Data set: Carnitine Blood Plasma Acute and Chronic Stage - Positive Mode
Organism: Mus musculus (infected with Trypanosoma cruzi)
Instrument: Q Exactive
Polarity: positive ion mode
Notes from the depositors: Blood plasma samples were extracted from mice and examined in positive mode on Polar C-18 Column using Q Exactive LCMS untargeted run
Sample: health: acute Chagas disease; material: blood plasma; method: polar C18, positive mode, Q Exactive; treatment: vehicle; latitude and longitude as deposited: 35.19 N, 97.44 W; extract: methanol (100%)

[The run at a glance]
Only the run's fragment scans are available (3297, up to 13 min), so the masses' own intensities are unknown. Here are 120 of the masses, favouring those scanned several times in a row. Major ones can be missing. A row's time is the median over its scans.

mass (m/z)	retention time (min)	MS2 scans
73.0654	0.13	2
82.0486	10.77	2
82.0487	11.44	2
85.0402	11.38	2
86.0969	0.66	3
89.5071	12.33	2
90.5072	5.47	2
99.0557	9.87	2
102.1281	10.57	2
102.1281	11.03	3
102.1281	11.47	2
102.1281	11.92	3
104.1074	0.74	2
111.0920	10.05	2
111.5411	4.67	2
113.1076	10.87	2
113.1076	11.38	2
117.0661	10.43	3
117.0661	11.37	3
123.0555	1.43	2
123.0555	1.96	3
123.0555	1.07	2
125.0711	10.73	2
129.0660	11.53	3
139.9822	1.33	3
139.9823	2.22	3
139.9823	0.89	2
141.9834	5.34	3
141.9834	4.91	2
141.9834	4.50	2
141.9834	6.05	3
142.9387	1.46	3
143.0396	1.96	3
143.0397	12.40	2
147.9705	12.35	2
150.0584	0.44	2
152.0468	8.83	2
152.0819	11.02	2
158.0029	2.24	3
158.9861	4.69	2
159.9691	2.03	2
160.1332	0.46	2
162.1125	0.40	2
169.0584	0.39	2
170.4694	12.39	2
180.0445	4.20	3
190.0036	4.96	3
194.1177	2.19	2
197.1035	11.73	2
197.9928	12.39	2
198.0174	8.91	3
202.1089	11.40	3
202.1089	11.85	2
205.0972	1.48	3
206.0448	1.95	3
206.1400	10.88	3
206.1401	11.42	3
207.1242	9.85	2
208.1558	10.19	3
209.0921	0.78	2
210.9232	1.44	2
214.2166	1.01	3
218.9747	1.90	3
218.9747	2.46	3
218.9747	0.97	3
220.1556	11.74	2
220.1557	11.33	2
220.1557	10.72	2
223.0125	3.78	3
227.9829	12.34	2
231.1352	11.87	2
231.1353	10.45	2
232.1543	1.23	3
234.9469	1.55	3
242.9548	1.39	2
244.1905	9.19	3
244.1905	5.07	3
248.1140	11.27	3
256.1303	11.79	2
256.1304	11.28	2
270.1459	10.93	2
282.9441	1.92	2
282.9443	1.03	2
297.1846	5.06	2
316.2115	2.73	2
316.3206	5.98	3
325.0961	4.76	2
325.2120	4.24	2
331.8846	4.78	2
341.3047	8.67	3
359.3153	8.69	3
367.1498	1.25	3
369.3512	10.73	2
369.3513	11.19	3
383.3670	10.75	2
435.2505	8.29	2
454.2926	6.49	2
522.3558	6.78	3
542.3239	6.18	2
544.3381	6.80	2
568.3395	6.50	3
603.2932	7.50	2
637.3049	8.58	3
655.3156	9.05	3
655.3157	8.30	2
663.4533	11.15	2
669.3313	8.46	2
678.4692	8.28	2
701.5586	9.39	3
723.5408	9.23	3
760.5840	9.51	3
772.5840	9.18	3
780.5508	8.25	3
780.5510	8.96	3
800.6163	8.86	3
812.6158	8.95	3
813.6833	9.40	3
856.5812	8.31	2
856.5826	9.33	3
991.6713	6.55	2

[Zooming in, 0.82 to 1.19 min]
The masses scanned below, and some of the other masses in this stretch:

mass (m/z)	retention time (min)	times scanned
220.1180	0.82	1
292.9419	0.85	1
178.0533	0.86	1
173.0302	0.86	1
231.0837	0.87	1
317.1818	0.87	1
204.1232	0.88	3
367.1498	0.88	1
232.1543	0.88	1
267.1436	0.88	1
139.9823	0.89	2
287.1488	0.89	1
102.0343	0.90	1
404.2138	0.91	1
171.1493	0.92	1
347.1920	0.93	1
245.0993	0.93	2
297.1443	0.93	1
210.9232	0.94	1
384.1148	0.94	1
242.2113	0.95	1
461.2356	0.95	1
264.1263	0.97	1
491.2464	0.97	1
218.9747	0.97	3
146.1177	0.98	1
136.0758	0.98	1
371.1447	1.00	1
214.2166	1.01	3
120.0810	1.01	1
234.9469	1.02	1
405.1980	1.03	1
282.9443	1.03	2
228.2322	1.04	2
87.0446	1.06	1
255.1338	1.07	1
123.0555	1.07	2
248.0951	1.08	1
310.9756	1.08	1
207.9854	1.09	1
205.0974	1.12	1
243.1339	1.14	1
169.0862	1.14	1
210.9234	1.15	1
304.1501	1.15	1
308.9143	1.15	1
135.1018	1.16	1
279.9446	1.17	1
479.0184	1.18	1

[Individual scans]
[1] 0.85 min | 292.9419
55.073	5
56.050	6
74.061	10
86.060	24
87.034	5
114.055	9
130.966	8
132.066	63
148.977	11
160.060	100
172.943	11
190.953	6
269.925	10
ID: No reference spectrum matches. Formula: undetermined. Small ions: 86.060 C4H8NO+, 74.061 C3H8NO+, 56.050 C3H6N+.

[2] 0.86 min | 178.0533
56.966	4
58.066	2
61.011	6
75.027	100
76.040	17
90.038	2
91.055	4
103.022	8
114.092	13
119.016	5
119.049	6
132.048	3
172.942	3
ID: C6H12NO3S+; most likely C6H11NO3S as [M+H]+. No structure assigned.
Annotated peaks: 61.011: C2H5S+ | 75.027: C3H7S+ | 76.040: C2H6NO2+ | 103.022: C4H7OS+ | 114.092: C6H12NO+ | 119.016: C4H7O2S+
Chance of each structure for C6H11NO3S [M+H]+: 2-(3-methylsulfanylpropanoylamino)acetic acid, CSCCC(=O)NCC(=O)O (in silico), p=0.20 | not listed, p=0.80

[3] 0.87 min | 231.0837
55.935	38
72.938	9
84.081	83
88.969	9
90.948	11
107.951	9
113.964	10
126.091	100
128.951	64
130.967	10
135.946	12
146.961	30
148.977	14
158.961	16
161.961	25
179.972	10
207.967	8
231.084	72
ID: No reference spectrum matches. Formula: undetermined. Small ions: 126.091 C7H12NO+.

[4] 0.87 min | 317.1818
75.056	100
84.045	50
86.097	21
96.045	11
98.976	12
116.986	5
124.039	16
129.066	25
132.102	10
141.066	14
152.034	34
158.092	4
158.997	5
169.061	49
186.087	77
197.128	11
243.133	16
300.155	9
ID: C13H25N4O5+; most likely C13H24N4O5 as [M+H]+. No structure assigned.
Annotated peaks: 75.056: C2H7N2O+ | 84.045: C4H6NO+ | 86.097: C5H12N+ | 96.045: C5H6NO+ | 124.039: C6H6NO2+ | 129.066: C5H9N2O2+ | 132.102: C6H14NO2+ | 141.066: C6H9N2O2+ | 152.034: C7H6NO3+ | 169.061: C7H9N2O3+ | 186.087: C7H12N3O3+ | 197.128: C10H17N2O2+
Chance of each structure for C13H24N4O5 [M+H]+: Gly-Gln-Leu, CC(C)CC(NC(=O)C(CCC(N)=O)NC(=O)CN)C(=O)O, p=0.24 | Gly-Gln-Ile, CCC(C)C(NC(=O)C(CCC(N)=O)NC(=O)CN)C(=O)O, p=0.04 | not listed, p=0.72

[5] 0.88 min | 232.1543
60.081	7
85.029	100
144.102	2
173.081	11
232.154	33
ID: acylcarnitine; CAR 4:0; C11H21NO4; [M+H]+. The spectrum gives chain length, not branching or attachment site.
Annotated peaks: 60.081: C3H10N+ | 85.029: C4H5O2+ | 173.081: C8H13O4+ | 232.154: precursor

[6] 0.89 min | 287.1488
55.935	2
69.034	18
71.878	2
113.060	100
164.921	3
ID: C14H23O6+; most likely C14H22O6 as [M+H]+. No structure assigned.
Annotated peaks: 69.034: C4H5O+ | 113.060: C6H9O2+
Chance of each structure for C14H22O6 [M+H]+: C=C(C)C(=O)OCCOCCOCCOC(=O)C(=C)C, p=0.49 | C=C(C)C(=O)OC(C)OCCOC(C)OC(=O)C(=C)C, p=0.03 | not listed, p=0.48

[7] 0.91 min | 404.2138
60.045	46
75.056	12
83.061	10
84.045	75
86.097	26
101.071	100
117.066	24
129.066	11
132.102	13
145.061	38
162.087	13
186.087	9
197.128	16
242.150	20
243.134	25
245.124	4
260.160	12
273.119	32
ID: C16H30N5O7+; most likely C16H29N5O7 as [M+H]+. No structure assigned.
Annotated peaks: 60.045: C2H6NO+ | 75.056: C2H7N2O+ | 83.061: C4H7N2+ | 84.045: C4H6NO+ | 86.097: C5H12N+ | 101.071: C4H9N2O+ | 117.066: C4H9N2O2+ | 129.066: C5H9N2O2+ | 132.102: C6H14NO2+ | 145.061: C5H9N2O3+ | 162.087: C5H12N3O3+ | 186.087: C7H12N3O3+ | 197.128: C10H17N2O2+ | 242.150: C11H20N3O3+ | 245.124: C9H17N4O4+ | 273.119: C10H17N4O5+
Chance of each structure for C16H29N5O7 [M+H]+: CC(C)CC(NC(=O)C(CCC(N)=O)NC(=O)CNC(=O)C(N)CO)C(=O)O (in silico), p=0.15 | not listed, p=0.85

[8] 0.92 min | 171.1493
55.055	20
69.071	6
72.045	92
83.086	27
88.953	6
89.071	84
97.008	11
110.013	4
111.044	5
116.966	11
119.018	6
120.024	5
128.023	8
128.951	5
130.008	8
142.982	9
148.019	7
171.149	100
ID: C9H19N2O+; most likely C9H18N2O as [M+H]+. No structure assigned.
Annotated peaks: 55.055: C4H7+ | 69.071: C5H9+ | 72.045: C3H6NO+ | 83.086: C6H11+ | 89.071: C3H9N2O+ | 171.149: precursor
Chance of each structure for C9H18N2O [M+H]+: 3-Cyclohexyl-1,1-dimethylurea, CN(C)C(=O)NC1CCCCC1, p=0.24 | not listed, p=0.76

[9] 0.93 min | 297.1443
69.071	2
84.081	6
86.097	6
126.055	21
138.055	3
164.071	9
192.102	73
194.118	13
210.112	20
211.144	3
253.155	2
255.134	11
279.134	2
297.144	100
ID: C14H21N2O5+; most likely C14H20N2O5 as [M+H]+. No structure assigned. Class: Carboxylic acids and derivatives.
Annotated peaks: 84.081: C5H10N+ | 86.097: C5H12N+ | 126.055: C6H8NO2+ | 138.055: C7H8NO2+ | 164.071: C9H10NO2+ | 192.102: C11H14NO2+ | 194.118: C11H16NO2+ | 210.112: C11H16NO3+ | 255.134: C12H19N2O4+ | 297.144: precursor
Chance of each structure for C14H20N2O5 [M+H]+: CC(=O)NC(CCCCn1cc(O)c(=O)cc1C)C(=O)O (in silico), p=0.07 | CC(=O)NC(CCCCn1ccc(=O)c(O)c1C)C(=O)O (in silico), p=0.05 | CC(=O)NC(CCCCNCC(=O)c1ccco1)C(=O)O (in silico), p=0.04 | not listed, p=0.84

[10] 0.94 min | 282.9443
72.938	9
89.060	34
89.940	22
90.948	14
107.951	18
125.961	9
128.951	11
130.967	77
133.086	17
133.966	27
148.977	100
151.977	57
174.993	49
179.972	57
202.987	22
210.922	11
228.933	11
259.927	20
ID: Reads as inorganic or metal-containing ion.

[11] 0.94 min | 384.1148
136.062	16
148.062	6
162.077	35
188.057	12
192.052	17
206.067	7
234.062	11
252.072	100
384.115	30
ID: Neutral formula C14H17N5O8 ([M+H]+); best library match S-N6-succinyladenosine, SMILES O=C(O)CC(Nc1ncnc2c1ncn2C1OC(CO)C(O)C1O)C(=O)O.

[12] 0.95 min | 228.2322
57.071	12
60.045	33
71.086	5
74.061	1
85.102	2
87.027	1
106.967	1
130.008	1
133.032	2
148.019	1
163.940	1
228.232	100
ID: C14H30NO+; most likely C14H29NO as [M+H]+. No structure assigned.
Annotated peaks: 57.071: C4H9+ | 60.045: C2H6NO+ | 71.086: C5H11+ | 85.102: C6H13+ | 228.232: precursor
Chance of each structure for C14H29NO [M+H]+: N-dodecylacetamide, CCCCCCCCCCCCNC(C)=O, p=0.48 | not listed, p=0.52

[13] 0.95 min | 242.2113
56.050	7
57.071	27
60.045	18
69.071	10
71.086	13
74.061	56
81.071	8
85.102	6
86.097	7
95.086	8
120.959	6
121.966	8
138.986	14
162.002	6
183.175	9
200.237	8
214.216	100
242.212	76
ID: Ion formula C14H28NO2+; adduct and structure open.
Annotated peaks: 56.050: C3H6N+ | 57.071: C4H9+ | 60.045: C2H6NO+ | 69.071: C5H9+ | 71.086: C5H11+ | 74.061: C3H8NO+ | 81.071: C6H9+ | 85.102: C6H13+ | 86.097: C5H12N+ | 95.086: C7H11+ | 183.175: C12H23O+ | 214.216: C13H28NO+ | 242.212: precursor

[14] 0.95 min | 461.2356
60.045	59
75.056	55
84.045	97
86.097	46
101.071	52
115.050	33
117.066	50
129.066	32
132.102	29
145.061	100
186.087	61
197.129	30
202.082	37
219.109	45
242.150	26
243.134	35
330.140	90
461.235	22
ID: C18H33N6O8+; most likely C18H32N6O8 as [M+H]+. No structure assigned.
Annotated peaks: 60.045: C2H6NO+ | 75.056: C2H7N2O+ | 84.045: C4H6NO+ | 86.097: C5H12N+ | 101.071: C4H9N2O+ | 115.050: C4H7N2O2+ | 117.066: C4H9N2O2+ | 129.066: C5H9N2O2+ | 132.102: C6H14NO2+ | 145.061: C5H9N2O3+ | 186.087: C7H12N3O3+ | 197.129: C10H17N2O2+ | 202.082: C7H12N3O4+ | 219.109: C7H15N4O4+ | 242.150: C11H20N3O3+ | 243.134: C11H19N2O4+ | 330.140: C12H20N5O6+ | 461.235: precursor
Chance of each structure for C18H32N6O8 [M+H]+: CC(C)CC(NC(=O)C(CCC(N)=O)NC(=O)CNC(=O)CNC(=O)C(N)CO)C(=O)O (in silico), p=0.13 | not listed, p=0.87

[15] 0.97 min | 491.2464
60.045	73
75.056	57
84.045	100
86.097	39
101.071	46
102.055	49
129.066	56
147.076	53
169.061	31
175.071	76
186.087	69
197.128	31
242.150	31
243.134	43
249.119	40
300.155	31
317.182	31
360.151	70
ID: C19H35N6O9+; most likely C19H34N6O9 as [M+H]+. No structure assigned.
Annotated peaks: 60.045: C2H6NO+ | 75.056: C2H7N2O+ | 84.045: C4H6NO+ | 86.097: C5H12N+ | 101.071: C4H9N2O+ | 102.055: C4H8NO2+ | 129.066: C5H9N2O2+ | 147.076: C5H11N2O3+ | 169.061: C7H9N2O3+ | 175.071: C6H11N2O4+ | 186.087: C7H12N3O3+ | 197.128: C10H17N2O2+ | 242.150: C11H20N3O3+ | 243.134: C11H19N2O4+ | 249.119: C8H17N4O5+ | 317.182: C13H25N4O5+ | 360.151: C13H22N5O7+
Chance of each structure for C19H34N6O9 [M+H]+: CC(C)CC(NC(=O)C(CCC(N)=O)NC(=O)CNC(=O)C(CO)NC(=O)C(N)CO)C(=O)O (in silico), p=0.22 | not listed, p=0.78

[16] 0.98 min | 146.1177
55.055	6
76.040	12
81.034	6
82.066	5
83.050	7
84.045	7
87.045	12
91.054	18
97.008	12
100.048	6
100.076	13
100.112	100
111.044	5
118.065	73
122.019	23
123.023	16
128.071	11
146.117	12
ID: Ion formula C7H16NO2+; adduct and structure open.

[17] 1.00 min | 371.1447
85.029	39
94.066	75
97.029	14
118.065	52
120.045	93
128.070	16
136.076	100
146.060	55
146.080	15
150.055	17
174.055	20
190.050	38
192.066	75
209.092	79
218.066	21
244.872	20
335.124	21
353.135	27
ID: C16H23N2O8+; most likely C16H22N2O8 as [M+H]+. No structure assigned.
Annotated peaks: 85.029: C4H5O2+ | 94.066: C6H8N+ | 97.029: C5H5O2+ | 118.065: C8H8N+ | 120.045: C7H6NO+ | 128.070: C6H10NO2+ | 136.076: C8H10NO+ | 146.060: C9H8NO+ | 150.055: C8H8NO2+ | 174.055: C10H8NO2+ | 190.050: C10H8NO3+ | 192.066: C10H10NO3+ | 209.092: C10H13N2O3+ | 218.066: C8H12NO6+ | 335.124: C16H19N2O6+ | 353.135: C16H21N2O7+
Chance of each structure for C16H22N2O8 [M+H]+: NC(CC(=O)c1ccccc1NC1OC(CO)C(O)C(O)C1O)C(=O)O, p=0.19 | Nc1ccccc1C(=O)CC(NC1OC(CO)C(O)C(O)C1O)C(=O)O (in silico), p=0.09 | Nc1ccccc1C(=O)CC(NCC(=O)C(O)C(O)C(O)CO)C(=O)O (in silico), p=0.03 | not listed, p=0.69

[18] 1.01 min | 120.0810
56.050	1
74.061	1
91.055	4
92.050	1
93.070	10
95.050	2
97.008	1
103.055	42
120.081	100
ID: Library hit: Phenylethanolamine; C8H11NO; [M+H-H2O]+; NCC(O)c1ccccc1.
Annotated peaks: 91.055: C7H7+ benzyl/tropylium | 93.070: C7H9+ | 103.055: C8H7+ | 120.081: precursor

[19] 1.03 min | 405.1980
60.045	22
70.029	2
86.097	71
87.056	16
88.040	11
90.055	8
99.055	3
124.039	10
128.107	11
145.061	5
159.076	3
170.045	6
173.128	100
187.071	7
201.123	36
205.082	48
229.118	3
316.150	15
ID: C16H29N4O8+; most likely C16H28N4O8 as [M+H]+. No structure assigned. Class: Polypeptides.
Annotated peaks: 60.045: C2H6NO+ | 86.097: C5H12N+ | 87.056: C3H7N2O+ | 88.040: C3H6NO2+ | 90.055: C3H8NO2+ | 124.039: C6H6NO2+ | 128.107: C7H14NO+ | 145.061: C5H9N2O3+ | 170.045: C7H8NO4+ | 173.128: C8H17N2O2+ | 187.071: C7H11N2O4+ | 201.123: C9H17N2O3+ | 205.082: C7H13N2O5+
Chance of each structure for C16H28N4O8 [M+H]+: CC(C)CC(NC(=O)C(N)CO)C(=O)NC(CC(=O)O)C(=O)NC(C)C(=O)O (in silico), p=0.17 | not listed, p=0.83

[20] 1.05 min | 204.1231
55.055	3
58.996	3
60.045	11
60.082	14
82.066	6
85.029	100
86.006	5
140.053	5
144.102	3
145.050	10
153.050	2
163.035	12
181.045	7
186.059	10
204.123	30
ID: Ion formula C9H18NO4+; adduct and structure open.
Annotated peaks: 60.045: C2H6NO+ | 60.082: C3H10N+ | 82.066: C5H8N+ | 85.029: C4H5O2+ | 145.050: C6H9O4+ | 204.123: precursor
Chance of each structure: Acetylcarnitine, CC(=O)OC(CC(=O)O)C[N+](C)(C)C as [M]+, p=0.41 | 4-acetyloxy-4-oxo-1-(trimethylazaniumyl)butan-2-olate, CC(=O)OC(=O)CC([O-])C[N+](C)(C)C as [M+H]+, p=0.03 | not listed, p=0.56

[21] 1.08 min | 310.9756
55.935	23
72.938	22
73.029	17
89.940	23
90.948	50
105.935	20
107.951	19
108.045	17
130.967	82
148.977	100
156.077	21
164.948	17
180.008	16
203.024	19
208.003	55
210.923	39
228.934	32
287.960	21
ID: Reads as inorganic or metal-containing ion.

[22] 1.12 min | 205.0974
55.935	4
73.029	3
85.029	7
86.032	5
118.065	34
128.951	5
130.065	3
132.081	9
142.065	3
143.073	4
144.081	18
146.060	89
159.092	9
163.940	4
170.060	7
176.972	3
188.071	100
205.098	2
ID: Putatively Tryptophan (C11H12N2O2, [M+H]+): NC(Cc1c[nH]c2ccccc12)C(=O)O The isomer O=C(O)CNCc1c[nH]c2ccccc12 fits about as well.
Annotated peaks: 118.065: C8H8N+ | 130.065: C9H8N+ | 132.081: C9H10N+ | 142.065: C10H8N+ | 144.081: C10H10N+ | 146.060: C9H8NO+ | 159.092: C10H11N2+ | 170.060: C11H8NO+ | 188.071: C11H10NO2+ | 205.098: precursor

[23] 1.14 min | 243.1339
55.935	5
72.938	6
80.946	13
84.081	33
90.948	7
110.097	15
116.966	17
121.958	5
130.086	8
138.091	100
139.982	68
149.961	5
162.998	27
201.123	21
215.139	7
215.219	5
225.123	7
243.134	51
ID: C11H19N2O4+; most likely C11H18N2O4 as [M+H]+. No structure assigned.
Annotated peaks: 84.081: C5H10N+ | 110.097: C7H12N+ | 130.086: C6H12NO2+ | 138.091: C8H12NO+ | 201.123: C9H17N2O3+ | 215.139: C10H19N2O3+ | 225.123: C11H17N2O3+ | 243.134: precursor
Chance of each structure for C11H18N2O4 [M+H]+: Naepl, CC(=O)NC(CCCCNC=CC=O)C(=O)O, p=0.23 | not listed, p=0.77

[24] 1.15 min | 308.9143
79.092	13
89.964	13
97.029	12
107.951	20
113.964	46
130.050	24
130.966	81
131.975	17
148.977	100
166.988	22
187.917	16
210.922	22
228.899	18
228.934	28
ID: Reads as inorganic or metal-containing ion.

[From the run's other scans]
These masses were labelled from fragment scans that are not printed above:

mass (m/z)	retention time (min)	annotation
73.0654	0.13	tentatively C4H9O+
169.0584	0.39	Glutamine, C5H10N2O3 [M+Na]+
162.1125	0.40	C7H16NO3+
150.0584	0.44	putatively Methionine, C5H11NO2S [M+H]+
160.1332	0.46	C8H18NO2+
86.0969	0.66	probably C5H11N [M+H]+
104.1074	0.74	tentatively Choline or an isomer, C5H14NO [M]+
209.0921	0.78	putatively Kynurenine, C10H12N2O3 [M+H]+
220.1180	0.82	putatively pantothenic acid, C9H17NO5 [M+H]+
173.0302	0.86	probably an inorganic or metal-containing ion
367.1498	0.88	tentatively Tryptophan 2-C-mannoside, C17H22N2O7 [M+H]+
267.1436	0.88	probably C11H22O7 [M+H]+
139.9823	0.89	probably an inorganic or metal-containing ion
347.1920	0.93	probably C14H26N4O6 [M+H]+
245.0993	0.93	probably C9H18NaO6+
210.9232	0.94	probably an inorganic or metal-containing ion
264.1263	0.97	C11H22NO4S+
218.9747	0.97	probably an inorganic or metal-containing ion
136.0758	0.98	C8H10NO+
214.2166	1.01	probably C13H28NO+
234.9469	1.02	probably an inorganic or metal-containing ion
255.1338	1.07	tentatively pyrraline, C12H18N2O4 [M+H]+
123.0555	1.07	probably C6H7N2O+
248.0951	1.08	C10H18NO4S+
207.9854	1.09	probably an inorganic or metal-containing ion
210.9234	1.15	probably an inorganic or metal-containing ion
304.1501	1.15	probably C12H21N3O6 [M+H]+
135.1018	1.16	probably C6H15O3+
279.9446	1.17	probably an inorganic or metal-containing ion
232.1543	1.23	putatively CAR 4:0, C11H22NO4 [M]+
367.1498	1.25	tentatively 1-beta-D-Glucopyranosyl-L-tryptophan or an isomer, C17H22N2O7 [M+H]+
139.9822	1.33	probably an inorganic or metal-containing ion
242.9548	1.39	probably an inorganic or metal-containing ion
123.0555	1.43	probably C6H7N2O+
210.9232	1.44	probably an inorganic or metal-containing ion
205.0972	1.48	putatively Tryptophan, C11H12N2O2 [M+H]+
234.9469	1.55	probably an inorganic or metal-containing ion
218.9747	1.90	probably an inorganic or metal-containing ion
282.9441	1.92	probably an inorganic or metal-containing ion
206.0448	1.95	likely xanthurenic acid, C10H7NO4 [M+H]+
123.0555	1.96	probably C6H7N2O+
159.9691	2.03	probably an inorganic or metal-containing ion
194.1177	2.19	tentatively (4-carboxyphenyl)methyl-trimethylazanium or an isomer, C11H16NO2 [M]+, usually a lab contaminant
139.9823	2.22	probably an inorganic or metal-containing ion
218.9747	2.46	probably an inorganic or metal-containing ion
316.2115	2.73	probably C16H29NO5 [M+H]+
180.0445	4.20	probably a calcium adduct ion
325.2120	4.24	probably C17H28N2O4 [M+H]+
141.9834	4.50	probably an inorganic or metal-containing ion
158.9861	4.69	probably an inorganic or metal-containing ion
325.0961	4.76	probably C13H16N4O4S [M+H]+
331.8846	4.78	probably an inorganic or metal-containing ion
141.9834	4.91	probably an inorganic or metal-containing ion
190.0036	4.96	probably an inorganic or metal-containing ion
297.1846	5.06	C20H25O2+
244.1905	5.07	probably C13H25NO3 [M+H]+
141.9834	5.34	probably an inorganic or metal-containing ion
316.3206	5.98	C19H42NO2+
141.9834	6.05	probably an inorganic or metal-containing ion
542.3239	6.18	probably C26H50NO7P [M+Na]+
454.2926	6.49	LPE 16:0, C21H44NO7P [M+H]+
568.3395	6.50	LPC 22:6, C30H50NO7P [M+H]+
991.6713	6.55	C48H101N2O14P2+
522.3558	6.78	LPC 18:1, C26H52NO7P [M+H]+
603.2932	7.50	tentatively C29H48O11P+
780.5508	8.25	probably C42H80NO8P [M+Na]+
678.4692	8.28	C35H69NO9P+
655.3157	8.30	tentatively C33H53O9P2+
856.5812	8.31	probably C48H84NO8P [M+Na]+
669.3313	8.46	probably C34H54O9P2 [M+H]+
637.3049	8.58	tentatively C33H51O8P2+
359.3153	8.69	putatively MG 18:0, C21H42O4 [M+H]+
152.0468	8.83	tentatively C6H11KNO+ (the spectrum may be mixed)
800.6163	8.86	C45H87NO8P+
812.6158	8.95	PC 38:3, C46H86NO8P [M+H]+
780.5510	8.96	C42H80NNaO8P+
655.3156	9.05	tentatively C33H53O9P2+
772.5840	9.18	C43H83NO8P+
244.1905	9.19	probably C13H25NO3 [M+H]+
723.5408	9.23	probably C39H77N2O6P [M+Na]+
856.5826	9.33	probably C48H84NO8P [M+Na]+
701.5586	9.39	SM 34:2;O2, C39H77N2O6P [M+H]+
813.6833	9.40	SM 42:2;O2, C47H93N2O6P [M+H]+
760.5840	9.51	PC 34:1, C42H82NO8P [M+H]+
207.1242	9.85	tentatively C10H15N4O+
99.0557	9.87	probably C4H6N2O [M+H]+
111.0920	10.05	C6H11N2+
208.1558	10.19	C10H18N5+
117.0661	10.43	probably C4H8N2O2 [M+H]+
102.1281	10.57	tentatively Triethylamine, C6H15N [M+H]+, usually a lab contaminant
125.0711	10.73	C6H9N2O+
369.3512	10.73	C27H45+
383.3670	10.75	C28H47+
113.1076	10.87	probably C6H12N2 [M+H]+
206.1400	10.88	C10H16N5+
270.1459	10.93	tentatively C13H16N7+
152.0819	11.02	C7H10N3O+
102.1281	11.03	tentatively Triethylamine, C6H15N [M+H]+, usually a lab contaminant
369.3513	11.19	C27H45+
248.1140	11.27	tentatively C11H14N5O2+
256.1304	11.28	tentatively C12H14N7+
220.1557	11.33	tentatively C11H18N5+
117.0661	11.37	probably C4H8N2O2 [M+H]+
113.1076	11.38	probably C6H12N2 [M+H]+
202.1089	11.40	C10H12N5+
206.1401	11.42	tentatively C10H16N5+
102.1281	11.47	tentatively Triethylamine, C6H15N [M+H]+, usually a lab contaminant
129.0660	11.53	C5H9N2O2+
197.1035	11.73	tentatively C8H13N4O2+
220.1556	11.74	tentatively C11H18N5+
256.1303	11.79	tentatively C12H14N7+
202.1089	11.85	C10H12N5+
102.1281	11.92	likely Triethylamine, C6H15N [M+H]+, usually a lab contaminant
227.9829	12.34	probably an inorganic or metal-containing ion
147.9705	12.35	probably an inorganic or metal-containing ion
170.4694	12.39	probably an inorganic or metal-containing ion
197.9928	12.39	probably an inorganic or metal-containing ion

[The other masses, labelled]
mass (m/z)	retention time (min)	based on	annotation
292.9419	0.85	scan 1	not assigned
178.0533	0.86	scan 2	probably C6H11NO3S [M+H]+
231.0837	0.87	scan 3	not assigned
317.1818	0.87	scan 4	probably C13H24N4O5 [M+H]+
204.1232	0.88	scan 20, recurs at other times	C9H18NO4+ (perhaps background, or a peak's tail)
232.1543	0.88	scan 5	CAR 4:0, C11H21NO4 [M+H]+
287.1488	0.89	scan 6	probably C14H22O6 [M+H]+
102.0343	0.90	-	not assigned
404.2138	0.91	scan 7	probably C16H29N5O7 [M+H]+
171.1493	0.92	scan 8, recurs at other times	probably C9H18N2O [M+H]+ (perhaps background, or a peak's tail)
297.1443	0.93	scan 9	probably C14H20N2O5 [M+H]+
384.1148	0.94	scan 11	putatively S-N6-succinyladenosine, C14H17N5O8 [M+H]+
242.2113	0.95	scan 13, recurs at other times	C14H28NO2+ (perhaps background, or a peak's tail)
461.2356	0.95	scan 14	probably C18H32N6O8 [M+H]+
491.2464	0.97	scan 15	probably C19H34N6O9 [M+H]+
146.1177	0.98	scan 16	probably C7H16NO2+
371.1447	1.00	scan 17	probably C16H22N2O8 [M+H]+
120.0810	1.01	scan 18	putatively Phenylethanolamine, C8H11NO [M+H-H2O]+
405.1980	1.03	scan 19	probably C16H28N4O8 [M+H]+
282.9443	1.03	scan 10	probably an inorganic or metal-containing ion
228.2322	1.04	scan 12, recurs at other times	probably C14H29NO [M+H]+ (perhaps background, or a peak's tail)
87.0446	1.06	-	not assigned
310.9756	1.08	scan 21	probably an inorganic or metal-containing ion
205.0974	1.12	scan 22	putatively Tryptophan or an isomer, C11H12N2O2 [M+H]+
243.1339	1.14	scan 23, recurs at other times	probably C11H18N2O4 [M+H]+ (perhaps background, or a peak's tail)
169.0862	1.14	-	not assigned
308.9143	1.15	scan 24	probably an inorganic or metal-containing ion
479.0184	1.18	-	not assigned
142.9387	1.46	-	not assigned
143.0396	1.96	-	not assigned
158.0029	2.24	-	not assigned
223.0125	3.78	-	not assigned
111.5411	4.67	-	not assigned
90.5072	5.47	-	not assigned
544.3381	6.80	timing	probably [M+Na]+ of the molecule that gives 522.3558 (LPC 18:1)
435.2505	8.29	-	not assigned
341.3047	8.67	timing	probably [M+H-H2O]+ of the molecule that gives 359.3153 (putatively MG 18:0)
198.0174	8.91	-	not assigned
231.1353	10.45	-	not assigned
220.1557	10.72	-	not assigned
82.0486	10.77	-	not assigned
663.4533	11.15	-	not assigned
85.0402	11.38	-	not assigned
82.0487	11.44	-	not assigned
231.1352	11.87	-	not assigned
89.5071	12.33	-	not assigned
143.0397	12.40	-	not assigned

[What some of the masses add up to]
- At 6.78 min, 2 masses probably come from one molecule, LPC 18:1 (C26H52NO7P): 522.3558 [M+H]+ and 544.3381 [M+Na]+.
- At 8.69 min, 2 masses probably come from one molecule, putatively MG 18:0 (C21H42O4): 359.3153 [M+H]+ and 341.3047 [M+H-H2O]+.